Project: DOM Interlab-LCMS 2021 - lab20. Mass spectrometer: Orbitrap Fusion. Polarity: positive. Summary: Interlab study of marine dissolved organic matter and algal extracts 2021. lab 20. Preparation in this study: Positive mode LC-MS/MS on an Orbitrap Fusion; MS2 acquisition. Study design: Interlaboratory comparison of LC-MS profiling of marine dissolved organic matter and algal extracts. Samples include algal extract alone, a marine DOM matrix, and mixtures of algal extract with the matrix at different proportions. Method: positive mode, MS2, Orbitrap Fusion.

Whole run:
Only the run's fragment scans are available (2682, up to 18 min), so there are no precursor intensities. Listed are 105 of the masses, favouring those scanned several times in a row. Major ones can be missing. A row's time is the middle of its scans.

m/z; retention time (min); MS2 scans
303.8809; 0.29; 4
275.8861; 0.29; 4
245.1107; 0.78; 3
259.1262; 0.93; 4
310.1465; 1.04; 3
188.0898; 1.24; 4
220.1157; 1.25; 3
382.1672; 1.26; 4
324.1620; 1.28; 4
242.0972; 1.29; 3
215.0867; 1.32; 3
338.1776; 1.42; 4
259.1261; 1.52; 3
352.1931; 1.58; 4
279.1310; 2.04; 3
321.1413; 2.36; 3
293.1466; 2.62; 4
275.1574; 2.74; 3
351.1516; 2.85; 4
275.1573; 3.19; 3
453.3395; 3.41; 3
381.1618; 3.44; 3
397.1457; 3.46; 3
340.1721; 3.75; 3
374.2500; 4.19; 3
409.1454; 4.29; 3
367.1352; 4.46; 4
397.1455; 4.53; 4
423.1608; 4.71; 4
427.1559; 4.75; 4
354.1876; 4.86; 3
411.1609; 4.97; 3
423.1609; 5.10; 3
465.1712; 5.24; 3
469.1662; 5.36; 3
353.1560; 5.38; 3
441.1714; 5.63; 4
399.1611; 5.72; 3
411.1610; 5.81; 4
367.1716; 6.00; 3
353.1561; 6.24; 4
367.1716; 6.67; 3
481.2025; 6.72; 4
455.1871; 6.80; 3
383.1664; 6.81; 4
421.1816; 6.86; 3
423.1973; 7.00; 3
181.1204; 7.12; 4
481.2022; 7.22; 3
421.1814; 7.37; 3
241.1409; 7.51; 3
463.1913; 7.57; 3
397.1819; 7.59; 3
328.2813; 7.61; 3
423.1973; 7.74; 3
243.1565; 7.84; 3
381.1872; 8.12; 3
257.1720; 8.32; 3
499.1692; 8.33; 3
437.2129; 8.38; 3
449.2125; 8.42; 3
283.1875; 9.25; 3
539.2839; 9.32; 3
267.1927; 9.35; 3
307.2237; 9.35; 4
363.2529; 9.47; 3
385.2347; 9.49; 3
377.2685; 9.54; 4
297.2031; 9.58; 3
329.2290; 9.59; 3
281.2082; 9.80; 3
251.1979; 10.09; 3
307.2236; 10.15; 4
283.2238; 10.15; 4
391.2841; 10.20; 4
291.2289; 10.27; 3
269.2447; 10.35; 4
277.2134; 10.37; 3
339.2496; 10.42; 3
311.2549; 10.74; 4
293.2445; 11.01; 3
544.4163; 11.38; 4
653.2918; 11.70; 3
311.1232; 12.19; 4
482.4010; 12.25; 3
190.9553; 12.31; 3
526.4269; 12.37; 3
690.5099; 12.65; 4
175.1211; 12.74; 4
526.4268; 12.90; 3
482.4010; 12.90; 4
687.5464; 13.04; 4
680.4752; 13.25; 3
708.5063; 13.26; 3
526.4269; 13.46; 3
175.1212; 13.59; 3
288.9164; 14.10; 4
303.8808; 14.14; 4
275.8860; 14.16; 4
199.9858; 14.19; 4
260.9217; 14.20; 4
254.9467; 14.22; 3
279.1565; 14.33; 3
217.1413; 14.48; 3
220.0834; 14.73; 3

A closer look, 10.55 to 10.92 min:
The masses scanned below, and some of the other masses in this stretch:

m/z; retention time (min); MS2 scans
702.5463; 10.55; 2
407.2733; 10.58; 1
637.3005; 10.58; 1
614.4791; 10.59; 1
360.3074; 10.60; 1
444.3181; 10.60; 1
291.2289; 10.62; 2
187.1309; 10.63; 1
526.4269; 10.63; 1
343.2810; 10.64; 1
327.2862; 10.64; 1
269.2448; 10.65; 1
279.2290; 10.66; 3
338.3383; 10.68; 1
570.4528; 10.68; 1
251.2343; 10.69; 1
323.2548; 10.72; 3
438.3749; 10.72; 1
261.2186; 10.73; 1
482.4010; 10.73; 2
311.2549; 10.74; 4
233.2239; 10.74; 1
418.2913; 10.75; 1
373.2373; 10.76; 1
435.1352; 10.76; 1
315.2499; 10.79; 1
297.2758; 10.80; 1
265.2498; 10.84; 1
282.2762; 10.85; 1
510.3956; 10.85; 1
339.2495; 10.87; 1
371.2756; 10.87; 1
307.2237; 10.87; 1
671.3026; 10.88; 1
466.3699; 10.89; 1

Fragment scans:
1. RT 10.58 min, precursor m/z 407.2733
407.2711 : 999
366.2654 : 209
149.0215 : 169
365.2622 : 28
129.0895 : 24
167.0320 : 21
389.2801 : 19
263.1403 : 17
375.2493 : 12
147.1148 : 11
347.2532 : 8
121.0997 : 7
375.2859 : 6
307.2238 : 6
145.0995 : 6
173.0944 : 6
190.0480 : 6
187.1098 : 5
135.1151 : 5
Ion formula probably C22H40NaO5+. This ion alone may not settle the call.

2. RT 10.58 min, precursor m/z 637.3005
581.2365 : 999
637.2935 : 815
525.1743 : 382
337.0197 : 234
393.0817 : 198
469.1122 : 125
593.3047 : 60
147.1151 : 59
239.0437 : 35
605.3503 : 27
Neutral losses: C4H8 to 581.2365. Small ions: 147.1151 C11H15+.

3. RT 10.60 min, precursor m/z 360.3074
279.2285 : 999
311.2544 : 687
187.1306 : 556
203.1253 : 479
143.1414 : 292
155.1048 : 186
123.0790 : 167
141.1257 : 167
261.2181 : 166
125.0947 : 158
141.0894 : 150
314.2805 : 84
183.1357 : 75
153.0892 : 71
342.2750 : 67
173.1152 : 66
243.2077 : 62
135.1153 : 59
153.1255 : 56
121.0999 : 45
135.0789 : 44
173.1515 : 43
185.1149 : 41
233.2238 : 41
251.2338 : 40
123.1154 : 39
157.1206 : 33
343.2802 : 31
Likely formula C20H38O4 ([M+NH4]+, ion C20H42NO4+).
Peak assignments: 121.0999 C9H13+; 123.0790 C8H11O+; 125.0947 C8H13O+; 135.0789 C9H11O+; 135.1153 C10H15+; 141.0894 C8H13O2+; 141.1257 C9H17O+; 143.1414 C9H19O+; 153.0892 C9H13O2+; 153.1255 C10H17O+; 155.1048 C9H15O2+; 173.1152 C9H17O3+; 173.1515 C10H21O2+; 183.1357 C11H19O2+; 185.1149 C10H17O3+; 187.1306 C10H19O3+; 203.1253 C10H19O4+; 233.2238 C17H29+; 243.2077 C18H27+; 251.2338 C17H31O+; 261.2181 C18H29O+; 279.2285 C18H31O2+; 311.2544 C19H35O3+

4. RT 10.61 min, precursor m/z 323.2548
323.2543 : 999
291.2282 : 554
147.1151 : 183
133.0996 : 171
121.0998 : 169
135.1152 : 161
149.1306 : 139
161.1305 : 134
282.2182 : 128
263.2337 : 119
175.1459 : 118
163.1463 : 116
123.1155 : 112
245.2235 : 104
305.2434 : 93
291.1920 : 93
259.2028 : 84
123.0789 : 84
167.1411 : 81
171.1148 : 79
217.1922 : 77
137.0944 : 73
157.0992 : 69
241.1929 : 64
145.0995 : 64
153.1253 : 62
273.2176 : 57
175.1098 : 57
Composition C20H35O3+; not identified further.
Peak assignments: 121.0998 C9H13+; 123.0789 C8H11O+; 123.1155 C9H15+; 133.0996 C10H13+; 135.1152 C10H15+; 137.0944 C9H13O+; 145.0995 C11H13+; 147.1151 C11H15+; 149.1306 C11H17+; 153.1253 C10H17O+; 157.0992 C12H13+; 161.1305 C12H17+; 163.1463 C12H19+; 167.1411 C11H19O+; 171.1148 C13H15+; 175.1098 C12H15O+; 175.1459 C13H19+; 217.1922 C16H25+; 241.1929 C18H25+; 245.2235 C18H29+; 259.2028 C18H27O+; 263.2337 C18H31O+; 273.2176 C19H29O+; 291.2282 C19H31O2+; 305.2434 C20H33O2+; 323.2543 precursor

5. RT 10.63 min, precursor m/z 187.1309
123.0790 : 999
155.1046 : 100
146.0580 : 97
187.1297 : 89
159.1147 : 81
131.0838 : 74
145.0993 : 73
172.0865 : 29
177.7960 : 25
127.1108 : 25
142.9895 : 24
Likely formula C10H18O3 ([M+H]+, ion C10H19O3+).
Peak assignments: 123.0790 C8H11O+; 155.1046 C9H15O2+; 187.1297 precursor

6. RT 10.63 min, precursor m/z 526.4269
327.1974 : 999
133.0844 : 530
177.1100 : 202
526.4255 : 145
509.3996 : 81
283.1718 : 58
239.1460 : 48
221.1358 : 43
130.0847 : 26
Likely formula C27H56O8 ([M+NH4]+, ion C27H60NO8+).
Peak assignments: 239.1460 C10H23O6+; 283.1718 C12H27O7+; 327.1974 C14H31O8+; 509.3996 C27H57O8+; 526.4255 precursor

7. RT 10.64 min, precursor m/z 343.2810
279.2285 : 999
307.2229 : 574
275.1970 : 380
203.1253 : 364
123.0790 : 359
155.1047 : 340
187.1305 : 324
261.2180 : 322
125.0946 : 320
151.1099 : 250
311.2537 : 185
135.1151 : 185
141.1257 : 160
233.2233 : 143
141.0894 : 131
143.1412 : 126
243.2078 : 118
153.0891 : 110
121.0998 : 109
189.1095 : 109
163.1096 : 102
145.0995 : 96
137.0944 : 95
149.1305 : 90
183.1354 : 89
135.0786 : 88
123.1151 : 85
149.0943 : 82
Elutes with scan 3, and together they fit one molecule, C20H38O4, as [M+NH4]+ there and [M+H]+ here. That would make the ion C20H39O4+.
Peak assignments: 121.0998 C9H13+; 123.0790 C8H11O+; 123.1151 C9H15+; 125.0946 C8H13O+; 135.0786 C9H11O+; 135.1151 C10H15+; 137.0944 C9H13O+; 141.0894 C8H13O2+; 141.1257 C9H17O+; 143.1412 C9H19O+; 145.0995 C11H13+; 149.0943 C10H13O+; 149.1305 C11H17+; 151.1099 C10H15O+; 153.0891 C9H13O2+; 155.1047 C9H15O2+; 163.1096 C11H15O+; 183.1354 C11H19O2+; 187.1305 C10H19O3+; 189.1095 C9H17O4+; 203.1253 C10H19O4+; 233.2233 C17H29+; 243.2078 C18H27+; 261.2180 C18H29O+; 279.2285 C18H31O2+; 311.2537 C19H35O3+

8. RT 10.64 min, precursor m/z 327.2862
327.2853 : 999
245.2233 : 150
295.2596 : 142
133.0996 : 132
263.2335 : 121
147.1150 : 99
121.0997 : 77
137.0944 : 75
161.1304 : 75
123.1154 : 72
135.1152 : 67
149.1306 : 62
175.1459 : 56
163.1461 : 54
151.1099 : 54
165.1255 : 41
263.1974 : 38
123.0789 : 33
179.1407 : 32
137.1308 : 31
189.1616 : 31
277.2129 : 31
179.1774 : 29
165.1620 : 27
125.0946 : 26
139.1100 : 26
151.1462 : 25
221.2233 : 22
Composition C20H39O3+; not identified further.
Peak assignments: 121.0997 C9H13+; 123.0789 C8H11O+; 123.1154 C9H15+; 125.0946 C8H13O+; 133.0996 C10H13+; 135.1152 C10H15+; 137.0944 C9H13O+; 137.1308 C10H17+; 139.1100 C9H15O+; 147.1150 C11H15+; 149.1306 C11H17+; 151.1099 C10H15O+; 151.1462 C11H19+; 161.1304 C12H17+; 163.1461 C12H19+; 165.1255 C11H17O+; 165.1620 C12H21+; 175.1459 C13H19+; 179.1407 C12H19O+; 179.1774 C13H23+; 221.2233 C16H29+; 245.2233 C18H29+; 263.2335 C18H31O+; 295.2596 C19H35O2+; 327.2853 precursor

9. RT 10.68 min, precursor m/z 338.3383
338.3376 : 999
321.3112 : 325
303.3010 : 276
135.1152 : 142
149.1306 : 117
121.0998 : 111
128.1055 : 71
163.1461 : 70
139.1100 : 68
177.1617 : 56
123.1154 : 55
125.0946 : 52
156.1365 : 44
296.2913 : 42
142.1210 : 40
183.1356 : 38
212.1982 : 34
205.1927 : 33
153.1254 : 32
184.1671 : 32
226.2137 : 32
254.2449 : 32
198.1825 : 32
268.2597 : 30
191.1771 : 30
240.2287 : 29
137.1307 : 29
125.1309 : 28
A weak lead: FA 22:1 amide, C22H43NO, [M+H]+.
Peak assignments: 121.0998 C9H13+; 123.1154 C9H15+; 125.0946 C8H13O+; 125.1309 C9H17+; 128.1055 C7H14NO+; 135.1152 C10H15+; 137.1307 C10H17+; 139.1100 C9H15O+; 142.1210 C8H16NO+; 149.1306 C11H17+; 153.1254 C10H17O+; 156.1365 C9H18NO+; 163.1461 C12H19+; 177.1617 C13H21+; 184.1671 C11H22NO+; 198.1825 C12H24NO+; 212.1982 C13H26NO+; 226.2137 C14H28NO+; 240.2287 C15H30NO+; 254.2449 C16H32NO+; 268.2597 C17H34NO+; 296.2913 C19H38NO+; 303.3010 C22H39+; 321.3112 C22H41O+; 338.3376 precursor

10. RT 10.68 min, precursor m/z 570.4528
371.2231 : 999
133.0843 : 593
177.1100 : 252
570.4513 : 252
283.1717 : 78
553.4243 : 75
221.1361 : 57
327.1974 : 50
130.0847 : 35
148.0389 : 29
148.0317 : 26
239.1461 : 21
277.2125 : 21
Likely formula C29H60O9 ([M+NH4]+, ion C29H64NO9+).
Ranked candidates for C29H60O9 [M+NH4]+: CCCCCCCCCCCC(C)OCCOCCOCCOCCOCCOCCOCCOCCO, p=0.23; CCCCCCCCCCCCCOCCOCCOCCOCCOCCOCCOCCOCCO, p=0.06; CCCCCCC(CCCCCC)OCCOCCOCCOCCOCCOCCOCCOCCO (in silico), p=0.03; none of these, p=0.68
Peak assignments: 133.0843 C6H13O3+; 177.1100 C8H17O4+; 221.1361 C10H21O5+; 283.1717 C12H27O7+; 327.1974 C14H31O8+; 371.2231 C16H35O9+; 553.4243 C29H61O9+; 570.4513 precursor

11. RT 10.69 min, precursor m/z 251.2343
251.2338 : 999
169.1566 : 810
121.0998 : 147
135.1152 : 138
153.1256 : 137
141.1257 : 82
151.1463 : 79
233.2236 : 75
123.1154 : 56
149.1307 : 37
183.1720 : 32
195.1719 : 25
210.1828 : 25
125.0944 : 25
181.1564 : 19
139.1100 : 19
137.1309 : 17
Composition C17H31O+; not identified further.
Peak assignments: 121.0998 C9H13+; 123.1154 C9H15+; 135.1152 C10H15+; 141.1257 C9H17O+; 149.1307 C11H17+; 151.1463 C11H19+; 153.1256 C10H17O+; 169.1566 C11H21O+; 233.2236 C17H29+; 251.2338 precursor

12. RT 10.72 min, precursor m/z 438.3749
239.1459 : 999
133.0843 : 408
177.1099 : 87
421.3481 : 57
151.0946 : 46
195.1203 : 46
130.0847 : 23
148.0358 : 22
Likely formula C23H48O6 ([M+NH4]+, ion C23H52NO6+).
Ranked candidates for C23H48O6 [M+NH4]+: 2-[2-[2-[2-(2-tridecoxyethoxy)ethoxy]ethoxy]ethoxy]ethanol, CCCCCCCCCCCCCOCCOCCOCCOCCOCCO, p=0.16; CCCCCCCCCCCC(C)OCCOCCOCCOCCOCCO (in silico), p=0.12; none of these, p=0.72
Peak assignments: 151.0946 C6H15O4+; 195.1203 C8H19O5+; 239.1459 C10H23O6+; 421.3481 C23H49O6+

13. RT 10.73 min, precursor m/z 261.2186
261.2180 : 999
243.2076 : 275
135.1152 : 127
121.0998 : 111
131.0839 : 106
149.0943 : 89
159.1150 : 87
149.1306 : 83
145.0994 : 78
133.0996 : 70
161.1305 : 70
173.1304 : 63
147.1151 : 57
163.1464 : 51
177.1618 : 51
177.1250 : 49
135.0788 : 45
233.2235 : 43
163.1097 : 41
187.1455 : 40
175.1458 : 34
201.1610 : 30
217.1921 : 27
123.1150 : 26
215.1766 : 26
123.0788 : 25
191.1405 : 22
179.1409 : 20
Composition C18H29O+; not identified further. May be an in-source fragment.
Peak assignments: 121.0998 C9H13+; 123.0788 C8H11O+; 123.1150 C9H15+; 131.0839 C10H11+; 133.0996 C10H13+; 135.0788 C9H11O+; 135.1152 C10H15+; 145.0994 C11H13+; 147.1151 C11H15+; 149.0943 C10H13O+; 149.1306 C11H17+; 159.1150 C12H15+; 161.1305 C12H17+; 163.1097 C11H15O+; 163.1464 C12H19+; 173.1304 C13H17+; 175.1458 C13H19+; 177.1250 C12H17O+; 177.1618 C13H21+; 179.1409 C12H19O+; 187.1455 C14H19+; 191.1405 C13H19O+; 201.1610 C15H21+; 215.1766 C16H23+; 217.1921 C16H25+; 233.2235 C17H29+; 243.2076 C18H27+; 261.2180 precursor

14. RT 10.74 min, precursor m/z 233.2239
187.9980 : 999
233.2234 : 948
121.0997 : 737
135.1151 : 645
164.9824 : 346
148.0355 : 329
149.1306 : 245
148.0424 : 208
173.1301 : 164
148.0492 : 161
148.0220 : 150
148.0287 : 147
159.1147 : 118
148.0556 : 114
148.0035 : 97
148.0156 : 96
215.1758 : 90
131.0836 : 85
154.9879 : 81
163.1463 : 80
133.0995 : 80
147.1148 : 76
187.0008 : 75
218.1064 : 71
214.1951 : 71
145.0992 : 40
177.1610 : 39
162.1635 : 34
Ion formula probably C17H29+. May be an in-source fragment.

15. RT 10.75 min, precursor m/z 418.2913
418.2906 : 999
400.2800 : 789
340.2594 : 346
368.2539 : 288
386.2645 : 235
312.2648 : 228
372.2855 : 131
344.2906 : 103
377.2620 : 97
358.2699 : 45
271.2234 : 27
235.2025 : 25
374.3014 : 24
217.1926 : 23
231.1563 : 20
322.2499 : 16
Composition C25H40NO4+; not identified further.
Peak assignments: 312.2648 C22H34N+; 340.2594 C23H34NO+; 344.2906 C23H38NO+; 358.2699 C23H36NO2+; 368.2539 C24H34NO2+; 372.2855 C24H38NO2+; 386.2645 C24H36NO3+; 400.2800 C25H38NO3+; 418.2906 precursor

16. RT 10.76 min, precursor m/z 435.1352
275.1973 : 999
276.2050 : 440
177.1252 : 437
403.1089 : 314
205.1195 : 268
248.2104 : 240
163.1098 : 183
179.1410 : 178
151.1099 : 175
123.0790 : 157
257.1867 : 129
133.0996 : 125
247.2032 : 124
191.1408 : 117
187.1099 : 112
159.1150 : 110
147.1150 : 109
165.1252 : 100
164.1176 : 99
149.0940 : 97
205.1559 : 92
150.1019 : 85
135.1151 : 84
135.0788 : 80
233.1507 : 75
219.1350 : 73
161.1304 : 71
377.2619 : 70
Neutral losses: CH4O to 403.1089. Small ions: 165.1252 C11H17O+, 163.1098 C11H15O+, 161.1304 C12H17+, 159.1150 C12H15+, 151.1099 C10H15O+, 149.0940 C10H13O+, 147.1150 C11H15+, 135.1151 C10H15+, 135.0788 C9H11O+, 133.0996 C10H13+, 123.0790 C8H11O+. Formula candidates: C20H28BrN4O2+, score 0.11.

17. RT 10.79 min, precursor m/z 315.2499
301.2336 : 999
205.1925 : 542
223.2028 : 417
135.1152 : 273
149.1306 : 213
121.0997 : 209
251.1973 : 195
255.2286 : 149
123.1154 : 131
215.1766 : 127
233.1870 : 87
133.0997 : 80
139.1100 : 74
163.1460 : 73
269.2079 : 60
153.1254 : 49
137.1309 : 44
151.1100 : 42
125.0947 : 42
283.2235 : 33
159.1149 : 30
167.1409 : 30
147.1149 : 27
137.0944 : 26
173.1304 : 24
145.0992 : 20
Likely formula C18H34O4 ([M+H]+, ion C18H35O4+).
Peak assignments: 121.0997 C9H13+; 123.1154 C9H15+; 125.0947 C8H13O+; 133.0997 C10H13+; 135.1152 C10H15+; 137.1309 C10H17+; 139.1100 C9H15O+; 149.1306 C11H17+; 151.1100 C10H15O+; 153.1254 C10H17O+; 163.1460 C12H19+; 205.1925 C15H25+; 215.1766 C16H23+; 223.2028 C15H27O+; 233.1870 C16H25O+; 251.1973 C16H27O2+; 255.2286 C16H31O2+; 269.2079 C16H29O3+; 301.2336 C17H33O4+

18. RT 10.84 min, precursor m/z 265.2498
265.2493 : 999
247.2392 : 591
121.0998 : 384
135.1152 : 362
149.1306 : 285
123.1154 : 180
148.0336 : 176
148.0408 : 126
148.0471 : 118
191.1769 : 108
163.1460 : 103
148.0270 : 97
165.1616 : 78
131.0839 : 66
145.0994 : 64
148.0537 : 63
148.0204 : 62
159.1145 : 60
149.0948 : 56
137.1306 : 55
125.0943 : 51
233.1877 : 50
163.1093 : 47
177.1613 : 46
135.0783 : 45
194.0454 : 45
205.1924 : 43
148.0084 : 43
Composition C18H33O+; not identified further.
Peak assignments: 121.0998 C9H13+; 123.1154 C9H15+; 125.0943 C8H13O+; 135.1152 C10H15+; 137.1306 C10H17+; 149.1306 C11H17+; 163.1460 C12H19+; 165.1616 C12H21+; 177.1613 C13H21+; 191.1769 C14H23+; 205.1924 C15H25+; 247.2392 C18H31+; 265.2493 precursor

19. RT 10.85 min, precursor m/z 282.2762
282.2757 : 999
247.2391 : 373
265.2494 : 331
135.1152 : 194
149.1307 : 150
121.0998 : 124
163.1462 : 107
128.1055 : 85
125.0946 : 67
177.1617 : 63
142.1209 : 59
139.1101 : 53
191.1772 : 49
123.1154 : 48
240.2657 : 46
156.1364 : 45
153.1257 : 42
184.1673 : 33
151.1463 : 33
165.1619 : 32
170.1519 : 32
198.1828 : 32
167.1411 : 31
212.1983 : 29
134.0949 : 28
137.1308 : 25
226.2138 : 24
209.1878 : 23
Composition C18H36NO+; not identified further.
Peak assignments: 121.0998 C9H13+; 123.1154 C9H15+; 125.0946 C8H13O+; 128.1055 C7H14NO+; 135.1152 C10H15+; 137.1308 C10H17+; 139.1101 C9H15O+; 142.1209 C8H16NO+; 149.1307 C11H17+; 151.1463 C11H19+; 153.1257 C10H17O+; 156.1364 C9H18NO+; 165.1619 C12H21+; 167.1411 C11H19O+; 170.1519 C10H20NO+; 184.1673 C11H22NO+; 198.1828 C12H24NO+; 209.1878 C14H25O+; 212.1983 C13H26NO+; 226.2138 C14H28NO+; 240.2657 C16H34N+; 247.2391 C18H31+; 265.2494 C18H33O+; 282.2757 precursor

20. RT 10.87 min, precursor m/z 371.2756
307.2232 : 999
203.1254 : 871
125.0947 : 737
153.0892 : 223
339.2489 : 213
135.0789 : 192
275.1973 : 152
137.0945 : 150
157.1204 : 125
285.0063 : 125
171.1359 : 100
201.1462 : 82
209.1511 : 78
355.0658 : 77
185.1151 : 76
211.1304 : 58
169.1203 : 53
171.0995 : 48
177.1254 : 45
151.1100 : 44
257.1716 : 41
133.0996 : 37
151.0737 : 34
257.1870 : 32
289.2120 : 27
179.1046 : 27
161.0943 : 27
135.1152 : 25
Likely formula C21H38O5 ([M+H]+, ion C21H39O5+).
Peak assignments: 125.0947 C8H13O+; 135.0789 C9H11O+; 137.0945 C9H13O+; 151.1100 C10H15O+; 153.0892 C9H13O2+; 157.1204 C9H17O2+; 169.1203 C10H17O2+; 171.0995 C9H15O3+; 171.1359 C10H19O2+; 177.1254 C12H17O+; 185.1151 C10H17O3+; 201.1462 C11H21O3+; 203.1254 C10H19O4+; 209.1511 C13H21O2+; 211.1304 C12H19O3+; 257.1716 C14H25O4+; 275.1973 C18H27O2+; 307.2232 C19H31O3+; 339.2489 C20H35O4+

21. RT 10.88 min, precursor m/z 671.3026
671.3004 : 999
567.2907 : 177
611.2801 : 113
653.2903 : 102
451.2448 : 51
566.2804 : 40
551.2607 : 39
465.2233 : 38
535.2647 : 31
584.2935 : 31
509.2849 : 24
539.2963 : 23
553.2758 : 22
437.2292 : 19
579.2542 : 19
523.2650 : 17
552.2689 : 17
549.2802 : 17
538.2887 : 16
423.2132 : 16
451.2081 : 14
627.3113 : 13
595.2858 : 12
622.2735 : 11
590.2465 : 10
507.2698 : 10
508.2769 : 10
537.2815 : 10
Neutral losses: H2O to 653.2903, C2H4O2 to 611.2801. Formula candidates: C33H51O12S+, score 0.19; C36H48ClN2O8+, score 0.11; C40H44N2NaO6+, score 0.09.

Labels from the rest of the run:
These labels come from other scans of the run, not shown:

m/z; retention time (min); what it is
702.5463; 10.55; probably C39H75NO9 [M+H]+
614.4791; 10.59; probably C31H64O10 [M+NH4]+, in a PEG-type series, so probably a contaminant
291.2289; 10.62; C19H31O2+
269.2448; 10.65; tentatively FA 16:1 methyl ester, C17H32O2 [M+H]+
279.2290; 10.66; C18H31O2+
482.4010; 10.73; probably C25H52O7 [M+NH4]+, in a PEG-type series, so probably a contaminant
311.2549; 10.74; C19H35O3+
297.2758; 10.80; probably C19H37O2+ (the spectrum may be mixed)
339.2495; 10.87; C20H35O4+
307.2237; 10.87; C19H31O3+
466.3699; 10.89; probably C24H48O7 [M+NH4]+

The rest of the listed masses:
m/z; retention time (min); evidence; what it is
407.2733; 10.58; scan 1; tentatively C22H40NaO5+
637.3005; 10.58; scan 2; no label
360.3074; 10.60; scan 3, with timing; probably [M+NH4]+ of the molecule that gives 343.2810 (C20H38O4)
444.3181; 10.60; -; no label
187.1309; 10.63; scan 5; probably C10H18O3 [M+H]+
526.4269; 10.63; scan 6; probably C27H56O8 [M+NH4]+, in a PEG-type series, so probably a contaminant
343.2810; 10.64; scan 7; probably C20H38O4 [M+H]+
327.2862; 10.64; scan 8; C20H39O3+
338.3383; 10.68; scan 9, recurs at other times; tentatively FA 22:1 amide, C22H43NO [M+H]+, usually a lab contaminant (perhaps background, or a peak's tail)
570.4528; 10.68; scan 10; probably C29H60O9 [M+NH4]+, in a PEG-type series, so probably a contaminant
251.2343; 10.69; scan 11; C17H31O+
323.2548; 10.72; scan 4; C20H35O3+
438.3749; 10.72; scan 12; probably C23H48O6 [M+NH4]+, in a PEG-type series, so probably a contaminant
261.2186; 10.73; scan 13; C18H29O+
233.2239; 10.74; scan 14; tentatively C17H29+
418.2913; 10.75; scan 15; C25H40NO4+
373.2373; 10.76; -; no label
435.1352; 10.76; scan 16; no label
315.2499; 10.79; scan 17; probably C18H34O4 [M+H]+
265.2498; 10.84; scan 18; C18H33O+
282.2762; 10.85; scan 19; C18H36NO+
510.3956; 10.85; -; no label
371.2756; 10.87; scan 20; probably C21H38O5 [M+H]+
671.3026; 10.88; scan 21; no label

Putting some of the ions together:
- At 10.64 min, 2 masses probably come from one molecule, C20H38O4: 343.2810 [M+H]+ and 360.3074 [M+NH4]+.